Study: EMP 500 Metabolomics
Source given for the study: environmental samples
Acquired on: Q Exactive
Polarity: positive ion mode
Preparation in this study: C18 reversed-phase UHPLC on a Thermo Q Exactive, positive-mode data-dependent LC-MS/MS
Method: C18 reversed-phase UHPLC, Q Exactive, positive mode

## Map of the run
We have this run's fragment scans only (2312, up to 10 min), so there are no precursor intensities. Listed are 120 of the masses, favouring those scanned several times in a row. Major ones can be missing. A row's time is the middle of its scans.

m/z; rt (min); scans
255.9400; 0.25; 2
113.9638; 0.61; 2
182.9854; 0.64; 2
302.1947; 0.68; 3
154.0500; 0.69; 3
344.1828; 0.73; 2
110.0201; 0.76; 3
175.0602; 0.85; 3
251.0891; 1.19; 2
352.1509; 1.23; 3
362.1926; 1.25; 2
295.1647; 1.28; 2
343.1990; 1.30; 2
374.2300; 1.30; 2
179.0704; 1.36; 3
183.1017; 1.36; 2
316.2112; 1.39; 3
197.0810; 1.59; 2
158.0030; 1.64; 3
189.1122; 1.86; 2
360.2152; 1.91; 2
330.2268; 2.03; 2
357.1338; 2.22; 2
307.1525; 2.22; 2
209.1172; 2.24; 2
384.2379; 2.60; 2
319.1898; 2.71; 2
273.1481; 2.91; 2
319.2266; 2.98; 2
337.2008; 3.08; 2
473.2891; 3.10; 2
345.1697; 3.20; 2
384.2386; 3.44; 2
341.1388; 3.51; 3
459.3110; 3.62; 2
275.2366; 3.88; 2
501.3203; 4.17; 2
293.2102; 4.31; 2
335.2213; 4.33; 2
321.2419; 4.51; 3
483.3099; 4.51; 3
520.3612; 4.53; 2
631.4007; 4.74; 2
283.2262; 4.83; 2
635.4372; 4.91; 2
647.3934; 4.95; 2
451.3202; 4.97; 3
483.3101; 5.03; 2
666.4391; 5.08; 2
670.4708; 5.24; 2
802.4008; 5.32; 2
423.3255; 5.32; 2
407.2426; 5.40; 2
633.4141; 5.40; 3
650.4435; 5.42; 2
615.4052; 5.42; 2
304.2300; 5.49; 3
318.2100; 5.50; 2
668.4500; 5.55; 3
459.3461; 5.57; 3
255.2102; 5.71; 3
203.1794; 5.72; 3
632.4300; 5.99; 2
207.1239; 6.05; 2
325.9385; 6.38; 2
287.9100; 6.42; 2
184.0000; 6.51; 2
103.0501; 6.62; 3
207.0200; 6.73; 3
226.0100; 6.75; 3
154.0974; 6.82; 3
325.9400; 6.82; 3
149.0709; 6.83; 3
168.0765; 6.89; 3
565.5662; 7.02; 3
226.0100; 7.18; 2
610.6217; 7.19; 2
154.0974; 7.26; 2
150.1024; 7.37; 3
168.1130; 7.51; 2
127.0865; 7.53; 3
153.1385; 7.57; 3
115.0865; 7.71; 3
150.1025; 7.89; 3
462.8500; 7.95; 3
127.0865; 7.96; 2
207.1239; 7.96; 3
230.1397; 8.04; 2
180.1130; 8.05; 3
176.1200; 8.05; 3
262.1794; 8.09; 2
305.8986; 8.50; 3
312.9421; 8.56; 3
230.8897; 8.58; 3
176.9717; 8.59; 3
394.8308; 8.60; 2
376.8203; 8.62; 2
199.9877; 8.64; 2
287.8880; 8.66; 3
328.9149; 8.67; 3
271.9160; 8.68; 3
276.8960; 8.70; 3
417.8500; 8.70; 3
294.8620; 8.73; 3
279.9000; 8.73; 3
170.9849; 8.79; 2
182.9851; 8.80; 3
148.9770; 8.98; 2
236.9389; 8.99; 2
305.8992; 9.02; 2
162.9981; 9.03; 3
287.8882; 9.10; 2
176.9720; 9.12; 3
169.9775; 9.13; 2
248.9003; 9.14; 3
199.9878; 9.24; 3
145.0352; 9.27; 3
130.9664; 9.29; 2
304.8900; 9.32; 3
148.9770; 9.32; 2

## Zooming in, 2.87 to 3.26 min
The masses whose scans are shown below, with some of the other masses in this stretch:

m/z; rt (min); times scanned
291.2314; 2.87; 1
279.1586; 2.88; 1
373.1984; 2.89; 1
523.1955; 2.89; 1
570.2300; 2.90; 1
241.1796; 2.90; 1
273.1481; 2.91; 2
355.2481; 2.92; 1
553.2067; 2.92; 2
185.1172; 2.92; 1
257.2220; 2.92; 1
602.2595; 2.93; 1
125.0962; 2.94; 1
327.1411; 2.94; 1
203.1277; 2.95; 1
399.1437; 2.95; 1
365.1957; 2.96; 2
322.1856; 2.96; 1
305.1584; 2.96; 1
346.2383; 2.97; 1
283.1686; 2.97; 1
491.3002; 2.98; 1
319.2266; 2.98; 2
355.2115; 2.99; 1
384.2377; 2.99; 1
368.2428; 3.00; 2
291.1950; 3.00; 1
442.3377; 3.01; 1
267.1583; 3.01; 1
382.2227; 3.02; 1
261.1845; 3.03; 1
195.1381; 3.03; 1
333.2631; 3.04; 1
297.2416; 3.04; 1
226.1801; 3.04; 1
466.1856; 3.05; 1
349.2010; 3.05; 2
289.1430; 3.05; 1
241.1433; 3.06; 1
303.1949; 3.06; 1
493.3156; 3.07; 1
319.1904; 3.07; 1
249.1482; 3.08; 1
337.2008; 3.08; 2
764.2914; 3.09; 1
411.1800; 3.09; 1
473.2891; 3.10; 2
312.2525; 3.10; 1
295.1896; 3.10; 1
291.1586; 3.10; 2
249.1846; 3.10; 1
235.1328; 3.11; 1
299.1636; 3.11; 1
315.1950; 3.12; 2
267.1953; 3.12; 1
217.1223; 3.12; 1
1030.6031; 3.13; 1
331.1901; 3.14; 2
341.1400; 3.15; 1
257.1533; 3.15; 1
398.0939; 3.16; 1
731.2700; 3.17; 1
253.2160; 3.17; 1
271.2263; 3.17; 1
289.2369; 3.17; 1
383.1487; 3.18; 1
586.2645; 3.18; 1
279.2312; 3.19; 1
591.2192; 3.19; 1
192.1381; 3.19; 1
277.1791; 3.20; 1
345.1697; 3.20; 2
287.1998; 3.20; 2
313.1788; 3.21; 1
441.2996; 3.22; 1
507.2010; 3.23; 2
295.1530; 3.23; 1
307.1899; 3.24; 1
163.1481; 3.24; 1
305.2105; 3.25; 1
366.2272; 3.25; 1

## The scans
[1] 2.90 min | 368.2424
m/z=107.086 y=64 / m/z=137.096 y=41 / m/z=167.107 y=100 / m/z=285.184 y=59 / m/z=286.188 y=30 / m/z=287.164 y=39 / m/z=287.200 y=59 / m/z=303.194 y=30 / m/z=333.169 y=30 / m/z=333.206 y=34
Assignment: Likely formula C20H30O5 ([M+NH4]+, ion C20H34NO5+). (p = 0.99).
Peaks:
107.086 = C8H11+
137.096 = C9H13O+
167.107 = C10H15O2+
285.184 = C19H25O2+
287.164 = C18H23O3+
287.200 = C19H27O2+
303.194 = C19H27O3+
333.206 = C20H29O4+ loss of H2O + NH3

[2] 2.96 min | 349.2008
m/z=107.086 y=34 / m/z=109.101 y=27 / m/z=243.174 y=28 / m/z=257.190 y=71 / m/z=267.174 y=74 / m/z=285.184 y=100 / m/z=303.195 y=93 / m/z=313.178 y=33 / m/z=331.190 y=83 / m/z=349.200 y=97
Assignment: Composition C20H29O5+; not identified further. (p = 1.00).
Peaks:
107.086 = C8H11+
109.101 = C8H13+
243.174 = C17H23O+ loss of C3H6O4
257.190 = C18H25O+ loss of C2H4O4
267.174 = C19H23O+
285.184 = C19H25O2+ loss of CH2O2 + H2O
303.195 = C19H27O3+ loss of CH2O2
313.178 = C20H25O3+ loss of 2 H2O
331.190 = C20H27O4+ loss of H2O
349.200 = C20H29O5+ (precursor)

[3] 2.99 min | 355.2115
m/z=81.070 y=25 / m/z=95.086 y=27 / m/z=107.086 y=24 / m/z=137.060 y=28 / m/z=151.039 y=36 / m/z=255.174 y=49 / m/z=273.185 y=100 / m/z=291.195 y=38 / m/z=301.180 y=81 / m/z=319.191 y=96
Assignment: Composition C19H31O6+; not identified further. Another ion of the same compound would help confirm this. (p = 0.94).
Peaks:
81.070 = C6H9+
95.086 = C7H11+
107.086 = C8H11+
137.060 = C8H9O2+
151.039 = C8H7O3+
255.174 = C18H23O+
273.185 = C18H25O2+
291.195 = C18H27O3+ loss of CH2O2 + H2O
301.180 = C19H25O3+ loss of 3 H2O
319.191 = C19H27O4+ loss of 2 H2O

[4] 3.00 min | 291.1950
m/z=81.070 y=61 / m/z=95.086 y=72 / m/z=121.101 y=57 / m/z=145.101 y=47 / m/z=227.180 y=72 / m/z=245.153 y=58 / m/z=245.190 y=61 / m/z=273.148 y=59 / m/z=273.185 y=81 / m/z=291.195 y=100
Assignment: Level 3: related to the [M+H-H2O]+ ion of 12,15-dihydroxy-7-methyl-8-oxabicyclo[11.3.0]hexadeca-2,10-dien-9-one, CC1CCCC=CC2CC(O)CC2C(O)C=CC(=O)O1, with +C2H4 (+28.0313 Da). 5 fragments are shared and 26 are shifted. That gives C18H27O3+. The formula is firmer than the structure.
Peaks:
81.070 = C6H9+
95.086 = C7H11+ loss of C11H16O3
227.180 = C17H23+ loss of CH2O2 + H2O
245.153 = C16H21O2+ loss of C2H6O
245.190 = C17H25O+ loss of CH2O2
273.185 = C18H25O2+ loss of H2O
291.195 = C18H27O3+ (precursor)

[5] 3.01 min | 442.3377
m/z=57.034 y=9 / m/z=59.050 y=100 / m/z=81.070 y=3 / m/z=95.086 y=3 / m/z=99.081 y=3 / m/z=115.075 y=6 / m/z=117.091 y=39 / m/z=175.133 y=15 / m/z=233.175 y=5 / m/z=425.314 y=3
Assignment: Likely PPG (7), CC(O)COC(C)COC(C)COC(C)COC(C)COC(C)COC(C)CO (C21H44O8, [M+NH4]+). (p = 0.71). Likely class: Organooxygen compounds.
Chance of each structure for C21H44O8 [M+NH4]+:
PPG (7), CC(O)COC(C)COC(C)COC(C)COC(C)COC(C)COC(C)CO 0.71
CC(O)COCC(C)OCC(C)OCC(C)OCC(C)OCC(C)OCC(C)O 0.05
none of these 0.24
Peaks:
57.034 = C3H5O+
59.050 = C3H7O+
115.075 = C6H11O2+
117.091 = C6H13O2+
175.133 = C9H19O3+
233.175 = C12H25O4+

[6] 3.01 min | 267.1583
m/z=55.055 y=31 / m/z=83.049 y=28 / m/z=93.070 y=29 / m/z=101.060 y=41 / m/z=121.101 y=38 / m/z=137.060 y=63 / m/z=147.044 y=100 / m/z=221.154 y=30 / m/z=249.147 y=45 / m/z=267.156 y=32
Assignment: Likely formula C15H22O4 ([M+H]+, ion C15H23O4+). (p = 0.84).
Peaks:
55.055 = C4H7+
83.049 = C5H7O+ loss of C10H16O3
93.070 = C7H9+ loss of C8H14O4
101.060 = C5H9O2+ loss of C10H14O2
137.060 = C8H9O2+ loss of C7H14O2
221.154 = C14H21O2+ loss of CH2O2
267.156 = C15H23O4+ (precursor)

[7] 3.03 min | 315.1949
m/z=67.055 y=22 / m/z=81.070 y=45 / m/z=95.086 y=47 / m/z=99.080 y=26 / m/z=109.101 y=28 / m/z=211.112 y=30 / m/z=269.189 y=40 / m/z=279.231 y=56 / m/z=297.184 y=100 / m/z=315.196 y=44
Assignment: Composition C20H27O3+; not identified further. (p = 0.99).
Peaks:
67.055 = C5H7+
81.070 = C6H9+
95.086 = C7H11+
99.080 = C6H11O+
109.101 = C8H13+
211.112 = C15H15O+ loss of C5H12O2
269.189 = C19H25O+ loss of CH2O2
297.184 = C20H25O2+ loss of H2O
315.196 = C20H27O3+ (precursor)

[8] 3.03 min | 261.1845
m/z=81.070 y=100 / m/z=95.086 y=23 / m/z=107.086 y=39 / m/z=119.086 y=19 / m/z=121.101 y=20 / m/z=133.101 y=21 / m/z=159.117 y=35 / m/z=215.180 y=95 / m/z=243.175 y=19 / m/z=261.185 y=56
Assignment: Composition C17H25O2+; not identified further. (p = 1.00).
Peaks:
81.070 = C6H9+ loss of C11H16O2
95.086 = C7H11+ loss of C10H14O2
107.086 = C8H11+ loss of C9H14O2
119.086 = C9H11+ loss of C8H14O2
215.180 = C16H23+ loss of CH2O2
243.175 = C17H23O+ loss of H2O
261.185 = C17H25O2+ (precursor)

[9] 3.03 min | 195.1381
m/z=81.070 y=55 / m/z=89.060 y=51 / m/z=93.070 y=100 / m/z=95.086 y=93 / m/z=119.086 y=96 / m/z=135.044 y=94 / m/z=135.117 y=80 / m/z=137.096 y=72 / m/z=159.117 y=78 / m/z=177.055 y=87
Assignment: Composition C12H19O2+; not identified further. (p = 1.00).
Peaks:
81.070 = C6H9+ loss of C6H10O2
93.070 = C7H9+ loss of C5H10O2
95.086 = C7H11+ loss of C5H8O2
119.086 = C9H11+ loss of C3H8O2
135.117 = C10H15+ loss of C2H4O2
137.096 = C9H13O+ loss of C3H6O

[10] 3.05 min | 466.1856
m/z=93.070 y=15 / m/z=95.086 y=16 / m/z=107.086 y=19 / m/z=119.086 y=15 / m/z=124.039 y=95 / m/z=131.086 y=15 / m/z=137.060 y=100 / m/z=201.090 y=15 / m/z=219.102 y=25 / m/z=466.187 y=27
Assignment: Tentative formulas, best first: C26H28NO7+, score 0.85. If C26H28NO7+: assigned product ions: 219.102 C13H15O3+, 201.090 C13H13O2+, 137.060 C8H9O2+, 124.039 C6H6NO2+, 119.086 C9H11+, 107.086 C8H11+, 95.086 C7H11+, 93.070 C7H9+.

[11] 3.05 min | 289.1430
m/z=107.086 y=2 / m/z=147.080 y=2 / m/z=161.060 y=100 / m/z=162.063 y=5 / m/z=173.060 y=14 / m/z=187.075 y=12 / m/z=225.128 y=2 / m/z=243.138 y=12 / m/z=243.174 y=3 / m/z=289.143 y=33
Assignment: Tentatively CC1(C(=O)O)CCCC2(C)c3ccc(O)cc3C(=O)CC12 (C17H20O4, [M+H]+). (p = 0.66). Likely class: Prenol lipids.
Chance of each structure for C17H20O4 [M+H]+:
CC1(C(=O)O)CCCC2(C)c3ccc(O)cc3C(=O)CC12 0.66
CC1(C(=O)O)CCCC2(C)c3cc(O)ccc3C(=O)CC12 (in silico) 0.03
none of these 0.31
Peaks:
161.060 = C10H9O2+ loss of C7H12O2
173.060 = C11H9O2+ loss of C6H12O2
187.075 = C12H11O2+ loss of C5H10O2
243.138 = C16H19O2+ loss of CH2O2
289.143 = C17H21O4+ (precursor)

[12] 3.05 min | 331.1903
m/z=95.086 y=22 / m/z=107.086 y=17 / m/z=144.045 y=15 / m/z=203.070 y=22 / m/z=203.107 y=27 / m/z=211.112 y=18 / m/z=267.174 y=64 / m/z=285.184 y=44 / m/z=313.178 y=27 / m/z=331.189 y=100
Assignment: Likely formula C20H26O4 ([M+H]+, ion C20H27O4+). (p = 0.82).
Peaks:
95.086 = C7H11+
107.086 = C8H11+
203.070 = C12H11O3+ loss of C8H16O
203.107 = C13H15O2+ loss of C7H12O2
211.112 = C15H15O+ loss of C5H12O3
267.174 = C19H23O+ loss of CH2O2 + H2O
285.184 = C19H25O2+ loss of CH2O2
331.189 = C20H27O4+ (precursor)

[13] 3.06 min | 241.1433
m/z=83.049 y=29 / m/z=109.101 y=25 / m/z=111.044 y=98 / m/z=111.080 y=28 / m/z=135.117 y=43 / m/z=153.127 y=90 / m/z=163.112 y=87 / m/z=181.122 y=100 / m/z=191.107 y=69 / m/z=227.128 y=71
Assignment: Likely formula C13H20O4 ([M+H]+, ion C13H21O4+). (p = 0.72).
Chance of each structure for C13H20O4 [M+H]+:
methyl 7-(3-hydroxy-5-oxocyclopenten-1-yl)heptanoate, COC(=O)CCCCCCC1=CC(O)CC1=O 0.09
methyl 7-(2,5-dioxocyclopentyl)heptanoate, COC(=O)CCCCCCC1C(=O)CCC1=O 0.09
methyl 7-(2-methyl-5-oxo-2H-furan-4-yl)heptanoate, COC(=O)CCCCCCC1=CC(C)OC1=O 0.04
methyl 7-(4-hydroxy-5-oxocyclopenten-1-yl)heptanoate, COC(=O)CCCCCCC1=CCC(O)C1=O 0.04
none of these 0.74
Peaks:
83.049 = C5H7O+ loss of C8H14O3
109.101 = C8H13+ loss of C5H8O4
111.044 = C6H7O2+ loss of C7H14O2
111.080 = C7H11O+ loss of C6H10O3
135.117 = C10H15+ loss of C3H6O4
153.127 = C10H17O+ loss of C3H4O3
163.112 = C11H15O+ loss of C2H6O3
181.122 = C11H17O2+ loss of C2H4O2
191.107 = C12H15O2+
227.128 = C12H19O4+ loss of CH2

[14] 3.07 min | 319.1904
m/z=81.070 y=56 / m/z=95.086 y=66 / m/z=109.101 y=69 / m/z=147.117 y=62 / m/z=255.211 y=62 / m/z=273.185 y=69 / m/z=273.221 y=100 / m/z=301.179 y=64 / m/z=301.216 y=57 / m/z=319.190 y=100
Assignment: Composition C19H27O4+; not identified further. (p = 0.99).
Peaks:
81.070 = C6H9+
95.086 = C7H11+
109.101 = C8H13+
273.185 = C18H25O2+ loss of CH2O2
301.179 = C19H25O3+ loss of H2O
319.190 = C19H27O4+ (precursor)

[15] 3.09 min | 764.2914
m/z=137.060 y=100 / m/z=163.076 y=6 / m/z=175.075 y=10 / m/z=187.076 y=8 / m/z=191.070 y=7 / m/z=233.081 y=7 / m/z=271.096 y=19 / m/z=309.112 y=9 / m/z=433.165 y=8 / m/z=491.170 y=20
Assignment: Tentatively COc1cc(CC2COC(=O)C2(O)Cc2cc(OC)c(O)c(-c3cc(CC4COC(=O)C4(O)Cc4ccc(O)c(OC)c4)cc(OC)c3O)c2)ccc1O or a related isomer (C40H42O14, [M+NH4]+). (p = 0.51). Likely class: Furanoid lignans.
Peaks:
137.060 = C8H9O2+
163.076 = C10H11O2+
175.075 = C11H11O2+
187.076 = C12H11O2+
191.070 = C11H11O3+
233.081 = C13H13O4+
271.096 = C16H15O4+
309.112 = C19H17O4+
433.165 = C26H25O6+
491.170 = C28H27O8+

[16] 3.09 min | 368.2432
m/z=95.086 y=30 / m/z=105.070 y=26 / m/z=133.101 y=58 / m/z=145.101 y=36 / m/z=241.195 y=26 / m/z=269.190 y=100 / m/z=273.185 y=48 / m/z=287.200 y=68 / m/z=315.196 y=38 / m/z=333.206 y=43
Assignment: Likely formula C20H30O5 ([M+NH4]+, ion C20H34NO5+). (p = 0.76).
Peaks:
95.086 = C7H11+
105.070 = C8H9+
241.195 = C18H25+
269.190 = C19H25O+
273.185 = C18H25O2+
287.200 = C19H27O2+
315.196 = C20H27O3+ loss of 2 H2O + NH3
333.206 = C20H29O4+ loss of H2O + NH3

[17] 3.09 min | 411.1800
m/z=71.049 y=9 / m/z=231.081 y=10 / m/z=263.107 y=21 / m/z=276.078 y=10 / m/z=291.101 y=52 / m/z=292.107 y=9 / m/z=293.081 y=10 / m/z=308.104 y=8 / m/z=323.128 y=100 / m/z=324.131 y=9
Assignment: Likely formula C24H26O6 ([M+H]+, ion C24H27O6+). (p = 0.76).
Peaks:
71.049 = C4H7O+
231.081 = C17H11O+ loss of C7H16O5
263.107 = C18H15O2+ loss of C6H12O4
291.101 = C19H15O3+ loss of C5H12O3
293.081 = C18H13O4+ loss of C6H14O2
323.128 = C20H19O4+ loss of C4H8O2

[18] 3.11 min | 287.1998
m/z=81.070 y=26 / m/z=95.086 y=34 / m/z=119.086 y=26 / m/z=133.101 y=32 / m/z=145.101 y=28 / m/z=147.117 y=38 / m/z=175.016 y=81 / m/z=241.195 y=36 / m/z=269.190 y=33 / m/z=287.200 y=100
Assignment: Composition C19H27O2+; not identified further. (p = 1.00).
Peaks:
81.070 = C6H9+
95.086 = C7H11+ loss of C12H16O2
119.086 = C9H11+ loss of C10H16O2
241.195 = C18H25+ loss of CH2O2
269.190 = C19H25O+ loss of H2O
287.200 = C19H27O2+ (precursor)

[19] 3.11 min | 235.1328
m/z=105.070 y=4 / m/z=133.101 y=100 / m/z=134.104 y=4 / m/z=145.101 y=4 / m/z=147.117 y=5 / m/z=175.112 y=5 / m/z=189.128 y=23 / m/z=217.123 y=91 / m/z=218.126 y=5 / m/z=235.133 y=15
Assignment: Likely formula C14H18O3 ([M+H]+, ion C14H19O3+). A better scan would help confirm this. (p = 0.77).
Peaks:
105.070 = C8H9+ loss of C6H10O3
175.112 = C12H15O+ loss of C2H4O2
189.128 = C13H17O+ loss of CH2O2
217.123 = C14H17O2+ loss of H2O
235.133 = C14H19O3+ (precursor)

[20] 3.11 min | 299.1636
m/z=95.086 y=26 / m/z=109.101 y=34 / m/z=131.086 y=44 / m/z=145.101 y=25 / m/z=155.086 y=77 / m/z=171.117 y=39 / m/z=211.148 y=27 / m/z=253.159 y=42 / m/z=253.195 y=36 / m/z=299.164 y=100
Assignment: Composition C19H23O3+; not identified further. (p = 1.00).
Peaks:
95.086 = C7H11+
109.101 = C8H13+ loss of C11H10O3
155.086 = C12H11+ loss of C7H12O3
171.117 = C13H15+ loss of C6H8O3
211.148 = C16H19+ loss of C3H4O3
253.159 = C18H21O+ loss of CH2O2
299.164 = C19H23O3+ (precursor)

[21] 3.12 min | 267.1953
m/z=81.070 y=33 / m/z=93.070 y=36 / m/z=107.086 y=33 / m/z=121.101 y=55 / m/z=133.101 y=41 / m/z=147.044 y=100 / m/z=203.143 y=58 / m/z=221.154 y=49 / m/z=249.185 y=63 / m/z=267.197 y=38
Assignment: Composition C16H27O3+; not identified further. (p = 1.00).
Peaks:
81.070 = C6H9+ loss of C10H18O3
93.070 = C7H9+ loss of C9H18O3
107.086 = C8H11+ loss of C8H16O3
203.143 = C14H19O+
221.154 = C14H21O2+ loss of C2H6O
249.185 = C16H25O2+ loss of H2O
267.197 = C16H27O3+ (precursor)

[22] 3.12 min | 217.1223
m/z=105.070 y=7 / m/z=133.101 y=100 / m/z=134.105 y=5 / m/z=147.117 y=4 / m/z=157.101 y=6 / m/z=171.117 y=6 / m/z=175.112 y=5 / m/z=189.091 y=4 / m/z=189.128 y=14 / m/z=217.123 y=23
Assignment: Comes out with scan 19, and together they fit one molecule, C14H18O3, as [M+H]+ there and [M+H-H2O]+ here. So this ion is probably C14H17O2+.
Peaks:
105.070 = C8H9+ loss of C6H8O2
157.101 = C12H13+ loss of C2H4O2
171.117 = C13H15+ loss of CH2O2
175.112 = C12H15O+ loss of C2H2O
189.091 = C12H13O2+ loss of C2H4
189.128 = C13H17O+ loss of CO
217.123 = C14H17O2+ (precursor)

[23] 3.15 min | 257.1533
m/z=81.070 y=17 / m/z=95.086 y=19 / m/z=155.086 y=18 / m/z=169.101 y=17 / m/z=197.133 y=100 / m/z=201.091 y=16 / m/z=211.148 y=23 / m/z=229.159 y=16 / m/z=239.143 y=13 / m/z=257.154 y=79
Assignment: Composition C17H21O2+; not identified further. (p = 1.00).
Peaks:
81.070 = C6H9+ loss of C11H12O2
95.086 = C7H11+ loss of C10H10O2
155.086 = C12H11+ loss of C5H10O2
169.101 = C13H13+ loss of C4H8O2
197.133 = C15H17+ loss of C2H4O2
201.091 = C13H13O2+ loss of C4H8
211.148 = C16H19+ loss of CH2O2
229.159 = C16H21O+ loss of CO
239.143 = C17H19O+ loss of H2O
257.154 = C17H21O2+ (precursor)

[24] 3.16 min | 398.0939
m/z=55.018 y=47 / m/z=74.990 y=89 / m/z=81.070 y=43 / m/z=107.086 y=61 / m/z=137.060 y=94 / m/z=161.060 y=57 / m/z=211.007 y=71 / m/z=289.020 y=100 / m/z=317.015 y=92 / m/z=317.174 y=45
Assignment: Tentative formulas, best first: C14H24NO8S2+, score 0.13. Small ions: 107.086 C8H11+, 81.070 C6H9+, 55.018 C3H3O+.

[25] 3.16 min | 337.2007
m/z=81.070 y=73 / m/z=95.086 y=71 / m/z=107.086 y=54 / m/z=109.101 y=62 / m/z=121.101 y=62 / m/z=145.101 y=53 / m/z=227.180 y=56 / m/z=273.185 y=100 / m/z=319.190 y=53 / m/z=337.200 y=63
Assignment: Composition C19H29O5+; not identified further. (p = 0.98).
Peaks:
81.070 = C6H9+
95.086 = C7H11+
107.086 = C8H11+
109.101 = C8H13+
227.180 = C17H23+ loss of C2H6O5
273.185 = C18H25O2+ loss of CH2O2 + H2O
319.190 = C19H27O4+ loss of H2O
337.200 = C19H29O5+ (precursor)

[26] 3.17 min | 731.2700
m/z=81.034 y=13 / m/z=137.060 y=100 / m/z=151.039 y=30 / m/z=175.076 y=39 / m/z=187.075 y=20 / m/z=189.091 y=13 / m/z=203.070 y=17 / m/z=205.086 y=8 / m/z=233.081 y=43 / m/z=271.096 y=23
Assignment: Likely formula C40H42O13 ([M+H]+, ion C40H43O13+). (p = 0.94).
Peaks:
81.034 = C5H5O+
137.060 = C8H9O2+
151.039 = C8H7O3+
175.076 = C11H11O2+
187.075 = C12H11O2+
189.091 = C12H13O2+
203.070 = C12H11O3+
205.086 = C12H13O3+
233.081 = C13H13O4+
271.096 = C16H15O4+

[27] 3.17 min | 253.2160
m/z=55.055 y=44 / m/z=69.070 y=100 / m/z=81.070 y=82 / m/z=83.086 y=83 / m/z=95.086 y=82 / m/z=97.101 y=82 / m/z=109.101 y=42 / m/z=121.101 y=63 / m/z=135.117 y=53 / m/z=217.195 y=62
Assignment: Composition C16H29O2+; not identified further. (p = 1.00). Likely class: Fatty Acyls.
Peaks:
55.055 = C4H7+ loss of C12H22O2
69.070 = C5H9+ loss of C11H20O2
81.070 = C6H9+ loss of C10H20O2
83.086 = C6H11+ loss of C10H18O2
95.086 = C7H11+ loss of C9H18O2
97.101 = C7H13+ loss of C9H16O2
109.101 = C8H13+ loss of C8H16O2
135.117 = C10H15+ loss of C6H14O2
217.195 = C16H25+ loss of 2 H2O

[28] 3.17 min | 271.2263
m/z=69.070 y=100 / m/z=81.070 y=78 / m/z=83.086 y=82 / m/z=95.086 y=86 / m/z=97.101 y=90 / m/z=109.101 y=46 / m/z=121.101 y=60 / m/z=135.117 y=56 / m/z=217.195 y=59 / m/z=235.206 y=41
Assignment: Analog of 16-hydroxypalmitic acid (O=C(O)CCCCCCCCCCCCCCCO); mass difference -2.0157, -H2. (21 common, 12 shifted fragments) Formula C16H30O3, [M+H]+. Reads as two fewer hydrogens (one more ring or double bond). Treat the relationship as a lead only.
Peaks:
69.070 = C5H9+
81.070 = C6H9+ loss of C10H22O3
83.086 = C6H11+ loss of C10H20O3
95.086 = C7H11+ loss of C9H20O3
97.101 = C7H13+ loss of C9H18O3
109.101 = C8H13+ loss of C8H18O3
135.117 = C10H15+
217.195 = C16H25+ loss of 3 H2O
235.206 = C16H27O+ loss of 2 H2O

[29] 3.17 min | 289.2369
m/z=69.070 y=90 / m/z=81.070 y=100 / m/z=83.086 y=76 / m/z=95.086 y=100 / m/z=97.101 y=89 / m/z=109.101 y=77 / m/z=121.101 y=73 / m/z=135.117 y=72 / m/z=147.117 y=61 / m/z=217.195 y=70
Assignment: Likely formula C16H32O4 ([M+H]+, ion C16H33O4+). (p = 0.99). Likely class: Fatty Acyls.
Chance of each structure for C16H32O4 [M+H]+:
10,16-dihydroxyhexadecanoic acid, O=C(O)CCCCCCCCC(O)CCCCCCO 0.13
9,16-dihydroxy-palmitic acid, O=C(O)CCCCCCCC(O)CCCCCCCO 0.05
11,16-dihydroxyhexadecanoic acid, O=C(O)CCCCCCCCCC(O)CCCCCO 0.03
none of these 0.79
Peaks:
69.070 = C5H9+
81.070 = C6H9+
83.086 = C6H11+
95.086 = C7H11+
97.101 = C7H13+ loss of C9H20O4
109.101 = C8H13+
135.117 = C10H15+
217.195 = C16H25+

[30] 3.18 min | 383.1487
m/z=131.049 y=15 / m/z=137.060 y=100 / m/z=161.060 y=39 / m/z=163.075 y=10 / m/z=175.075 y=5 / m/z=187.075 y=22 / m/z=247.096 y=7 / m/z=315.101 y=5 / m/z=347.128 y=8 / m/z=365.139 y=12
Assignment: Composition C22H23O6+; not identified further. (p = 1.00).
Peaks:
131.049 = C9H7O+
137.060 = C8H9O2+
161.060 = C10H9O2+
163.075 = C10H11O2+
175.075 = C11H11O2+
187.075 = C12H11O2+ loss of C10H12O4
247.096 = C14H15O4+ loss of C8H8O2
315.101 = C21H15O3+
347.128 = C22H19O4+ loss of 2 H2O
365.139 = C22H21O5+ loss of H2O

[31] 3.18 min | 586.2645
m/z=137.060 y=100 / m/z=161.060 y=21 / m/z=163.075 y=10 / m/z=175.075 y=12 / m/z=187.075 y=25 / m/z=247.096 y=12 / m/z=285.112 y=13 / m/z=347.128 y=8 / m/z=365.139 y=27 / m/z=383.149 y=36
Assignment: Ion formula probably C31H40NO10+. Another ion of the same compound would help confirm this. (p = 0.77).
Peaks:
137.060 = C8H9O2+
161.060 = C10H9O2+
163.075 = C10H11O2+
175.075 = C11H11O2+
187.075 = C12H11O2+
247.096 = C14H15O4+
285.112 = C17H17O4+
347.128 = C22H19O4+
365.139 = C22H21O5+
383.149 = C22H23O6+

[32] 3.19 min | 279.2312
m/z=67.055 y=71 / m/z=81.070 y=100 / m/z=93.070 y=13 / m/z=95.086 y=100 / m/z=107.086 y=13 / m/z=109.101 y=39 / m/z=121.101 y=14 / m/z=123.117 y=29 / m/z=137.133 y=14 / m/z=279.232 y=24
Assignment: Composition C18H31O2+; not identified further. (p = 1.00). Likely class: Fatty Acyls.
Peaks:
67.055 = C5H7+
81.070 = C6H9+ loss of C12H22O2
93.070 = C7H9+ loss of C11H22O2
95.086 = C7H11+ loss of C11H20O2
107.086 = C8H11+ loss of C10H20O2
109.101 = C8H13+ loss of C10H18O2
123.117 = C9H15+ loss of C9H16O2
137.133 = C10H17+ loss of C8H14O2
279.232 = C18H31O2+ (precursor)

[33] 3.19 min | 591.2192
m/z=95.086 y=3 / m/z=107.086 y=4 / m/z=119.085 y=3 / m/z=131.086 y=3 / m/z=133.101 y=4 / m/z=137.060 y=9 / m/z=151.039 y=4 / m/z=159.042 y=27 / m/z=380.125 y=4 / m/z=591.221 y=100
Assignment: Ion formula probably C31H36NaO10+. (p = 0.79).
Peaks:
95.086 = C7H11+
107.086 = C8H11+
119.085 = C9H11+
137.060 = C8H9O2+
151.039 = C8H7O3+
159.042 = C8H8NaO2+
591.221 = C31H36NaO10+ (precursor)

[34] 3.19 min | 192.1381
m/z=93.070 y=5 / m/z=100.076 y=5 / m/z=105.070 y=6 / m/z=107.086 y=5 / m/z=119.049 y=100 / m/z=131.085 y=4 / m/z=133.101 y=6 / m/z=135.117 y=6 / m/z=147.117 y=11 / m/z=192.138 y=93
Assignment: Composition C12H18NO+; not identified further. (p = 1.00). Likely class: Benzene and substituted derivatives.
Peaks:
93.070 = C7H9+ loss of C5H9NO
100.076 = C5H10NO+ loss of C7H8
105.070 = C8H9+ loss of C4H9NO
107.086 = C8H11+ loss of C4H7NO
119.049 = C8H7O+ loss of C4H11N
135.117 = C10H15+ loss of C2H3NO
192.138 = C12H18NO+ (precursor)

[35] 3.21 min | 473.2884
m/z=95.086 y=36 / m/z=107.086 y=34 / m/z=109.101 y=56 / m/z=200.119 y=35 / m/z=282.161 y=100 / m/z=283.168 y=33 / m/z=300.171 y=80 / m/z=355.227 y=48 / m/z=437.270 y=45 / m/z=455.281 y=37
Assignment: Composition C28H41O6+; not identified further. (p = 0.99).
Peaks:
95.086 = C7H11+
107.086 = C8H11+
109.101 = C8H13+
200.119 = C14H16O+•
282.161 = C19H22O2+•
300.171 = C19H24O3+•
355.227 = C23H31O3+ loss of C5H10O3
437.270 = C28H37O4+ loss of 2 H2O
455.281 = C28H39O5+ loss of H2O

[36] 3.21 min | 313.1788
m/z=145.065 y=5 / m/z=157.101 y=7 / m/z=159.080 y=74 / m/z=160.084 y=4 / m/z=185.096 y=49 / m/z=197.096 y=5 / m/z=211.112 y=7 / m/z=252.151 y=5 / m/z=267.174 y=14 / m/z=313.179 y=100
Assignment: Composition C20H25O3+; not identified further. (p = 1.00). Likely class: Prenol lipids.
Peaks:
145.065 = C10H9O+ loss of C10H16O2
157.101 = C12H13+ loss of C8H12O3
159.080 = C11H11O+ loss of C9H14O2
185.096 = C13H13O+ loss of C7H12O2
197.096 = C14H13O+ loss of C6H12O2
211.112 = C15H15O+ loss of C5H10O2
267.174 = C19H23O+ loss of CH2O2
313.179 = C20H25O3+ (precursor)

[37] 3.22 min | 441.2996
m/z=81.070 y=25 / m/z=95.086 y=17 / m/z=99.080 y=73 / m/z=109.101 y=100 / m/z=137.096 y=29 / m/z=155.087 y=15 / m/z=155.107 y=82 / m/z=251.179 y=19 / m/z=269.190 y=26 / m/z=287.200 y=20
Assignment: Composition C28H41O4+; not identified further. (p = 0.99). Likely class: Steroids and steroid derivatives.
Peaks:
81.070 = C6H9+
95.086 = C7H11+
99.080 = C6H11O+
109.101 = C8H13+
137.096 = C9H13O+
155.107 = C9H15O2+
251.179 = C19H23+ loss of C9H18O4
269.190 = C19H25O+ loss of C9H16O3
287.200 = C19H27O2+ loss of C9H14O2

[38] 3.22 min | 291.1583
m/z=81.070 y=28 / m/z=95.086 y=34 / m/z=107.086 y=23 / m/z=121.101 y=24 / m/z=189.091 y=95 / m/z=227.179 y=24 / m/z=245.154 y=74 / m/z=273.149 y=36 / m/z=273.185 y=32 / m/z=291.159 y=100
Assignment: Composition C17H23O4+; not identified further. (p = 0.98).
Peaks:
81.070 = C6H9+
95.086 = C7H11+ loss of C10H12O4
107.086 = C8H11+ loss of C9H12O4
189.091 = C12H13O2+ loss of C5H10O2
245.154 = C16H21O2+ loss of CH2O2
273.149 = C17H21O3+ loss of H2O
291.159 = C17H23O4+ (precursor)

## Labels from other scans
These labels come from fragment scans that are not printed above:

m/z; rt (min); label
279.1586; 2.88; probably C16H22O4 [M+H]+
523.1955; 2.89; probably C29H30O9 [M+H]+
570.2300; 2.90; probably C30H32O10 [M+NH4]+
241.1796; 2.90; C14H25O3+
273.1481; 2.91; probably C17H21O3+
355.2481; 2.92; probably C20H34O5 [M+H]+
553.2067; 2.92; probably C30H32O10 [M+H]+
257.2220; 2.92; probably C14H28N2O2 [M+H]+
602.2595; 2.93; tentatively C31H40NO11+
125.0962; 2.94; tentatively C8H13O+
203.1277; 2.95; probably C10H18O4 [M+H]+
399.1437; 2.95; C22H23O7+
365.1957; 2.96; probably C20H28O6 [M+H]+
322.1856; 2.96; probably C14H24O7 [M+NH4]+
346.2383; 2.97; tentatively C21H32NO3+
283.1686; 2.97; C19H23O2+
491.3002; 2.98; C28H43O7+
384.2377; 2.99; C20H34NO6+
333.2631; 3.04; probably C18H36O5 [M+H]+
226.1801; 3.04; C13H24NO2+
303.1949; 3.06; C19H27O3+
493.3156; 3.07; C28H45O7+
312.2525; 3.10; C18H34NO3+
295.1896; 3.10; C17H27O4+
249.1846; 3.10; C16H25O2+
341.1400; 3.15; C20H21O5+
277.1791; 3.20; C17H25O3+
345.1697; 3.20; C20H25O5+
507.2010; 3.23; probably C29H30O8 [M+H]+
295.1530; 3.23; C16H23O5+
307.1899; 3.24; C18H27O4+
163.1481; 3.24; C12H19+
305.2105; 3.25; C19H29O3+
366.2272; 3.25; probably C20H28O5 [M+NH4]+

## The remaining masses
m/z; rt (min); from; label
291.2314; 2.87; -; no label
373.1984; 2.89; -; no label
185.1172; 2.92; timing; probably [M+H-H2O]+ of the molecule that gives 203.1277 (C10H18O4)
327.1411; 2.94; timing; probably [M+Na]+ of the molecule that gives 322.1856 (C14H24O7)
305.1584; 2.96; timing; probably [M+H]+ of the molecule that gives 322.1856 (C14H24O7)
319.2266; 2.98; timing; probably [M+H-2H2O]+ of the molecule that gives 355.2481 (C20H34O5)
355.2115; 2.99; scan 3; probably C19H31O6+
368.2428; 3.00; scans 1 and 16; probably C20H30O5 [M+NH4]+
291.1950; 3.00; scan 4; C18H27O3+
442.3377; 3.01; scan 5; likely PPG (7), C21H44O8 [M+NH4]+, usually a lab contaminant
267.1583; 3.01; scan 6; probably C15H22O4 [M+H]+
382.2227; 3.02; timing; probably [M+NH4]+ of the molecule that gives 365.1957 (C20H28O6)
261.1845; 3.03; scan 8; C17H25O2+
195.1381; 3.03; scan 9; C12H19O2+
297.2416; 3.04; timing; probably [M+H-2H2O]+ of the molecule that gives 333.2631 (C18H36O5)
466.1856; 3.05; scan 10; no label
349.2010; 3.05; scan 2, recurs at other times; C20H29O5+ (perhaps background, or a peak's tail)
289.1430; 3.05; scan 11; tentatively CC1(C(=O)O)CCCC2(C)c3ccc(O)cc3C(=O)CC12, C17H20O4 [M+H]+
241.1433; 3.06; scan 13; probably C13H20O4 [M+H]+
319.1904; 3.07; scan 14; C19H27O4+
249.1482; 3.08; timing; probably [M+H-H2O]+ of the molecule that gives 267.1583 (C15H22O4)
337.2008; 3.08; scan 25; C19H29O5+
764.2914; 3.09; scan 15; tentatively COc1cc(CC2COC(=O)C2(O)Cc2cc(OC)c(O)c(-c3cc(CC4COC(=O)C4(O)Cc4ccc(O)c(OC)c4)cc(OC)c3O)c2)ccc1O or an isomer, C40H42O14 [M+NH4]+
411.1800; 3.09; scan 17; probably C24H26O6 [M+H]+
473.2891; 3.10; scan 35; C28H41O6+
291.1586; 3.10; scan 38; C17H23O4+
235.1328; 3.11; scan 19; probably C14H18O3 [M+H]+
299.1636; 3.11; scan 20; C19H23O3+
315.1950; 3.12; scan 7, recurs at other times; C20H27O3+ (perhaps background, or a peak's tail)
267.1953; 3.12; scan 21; C16H27O3+
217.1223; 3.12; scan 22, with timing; probably [M+H-H2O]+ of the molecule that gives 235.1328 (C14H18O3)
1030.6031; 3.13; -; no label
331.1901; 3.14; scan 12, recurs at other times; probably C20H26O4 [M+H]+ (perhaps background, or a peak's tail)
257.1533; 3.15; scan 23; C17H21O2+
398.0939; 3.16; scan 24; no label
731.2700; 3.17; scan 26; probably C40H42O13 [M+H]+
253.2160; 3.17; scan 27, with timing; probably [M+H-2H2O]+ of the molecule that gives 289.2369 (C16H32O4)
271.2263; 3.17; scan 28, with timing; probably [M+H-H2O]+ of the molecule that gives 289.2369 (C16H32O4)
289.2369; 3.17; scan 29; probably C16H32O4 [M+H]+
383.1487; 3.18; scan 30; C22H23O6+
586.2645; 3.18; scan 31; tentatively C31H40NO10+
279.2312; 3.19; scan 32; C18H31O2+
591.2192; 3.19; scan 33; tentatively C31H36NaO10+
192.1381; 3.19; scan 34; C12H18NO+
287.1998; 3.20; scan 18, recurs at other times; C19H27O2+ (perhaps background, or a peak's tail)
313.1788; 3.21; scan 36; C20H25O3+
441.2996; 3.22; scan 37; C28H41O4+

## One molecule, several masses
- At 2.92 min, 2 masses probably come from one molecule, C20H34O5: 355.2481 [M+H]+ and 319.2266 [M+H-2H2O]+.
- At 2.95 min, 2 masses probably come from one molecule, C10H18O4: 203.1277 [M+H]+ and 185.1172 [M+H-H2O]+.
- At 2.96 min, 2 masses probably come from one molecule, C20H28O6: 365.1957 [M+H]+ and 382.2227 [M+NH4]+.
- At 2.96 min, 3 masses probably come from one molecule, C14H24O7: 322.1856 [M+NH4]+, 305.1584 [M+H]+ and 327.1411 [M+Na]+.
- At 3.01 min, 2 masses probably come from one molecule, C15H22O4: 267.1583 [M+H]+ and 249.1482 [M+H-H2O]+.
- At 3.04 min, 2 masses probably come from one molecule, C18H36O5: 333.2631 [M+H]+ and 297.2416 [M+H-2H2O]+.
- At 3.11 min, 2 masses probably come from one molecule, C14H18O3: 235.1328 [M+H]+ and 217.1223 [M+H-H2O]+.
- At 3.17 min, 3 masses probably come from one molecule, C16H32O4: 289.2369 [M+H]+, 271.2263 [M+H-H2O]+ and 253.2160 [M+H-2H2O]+.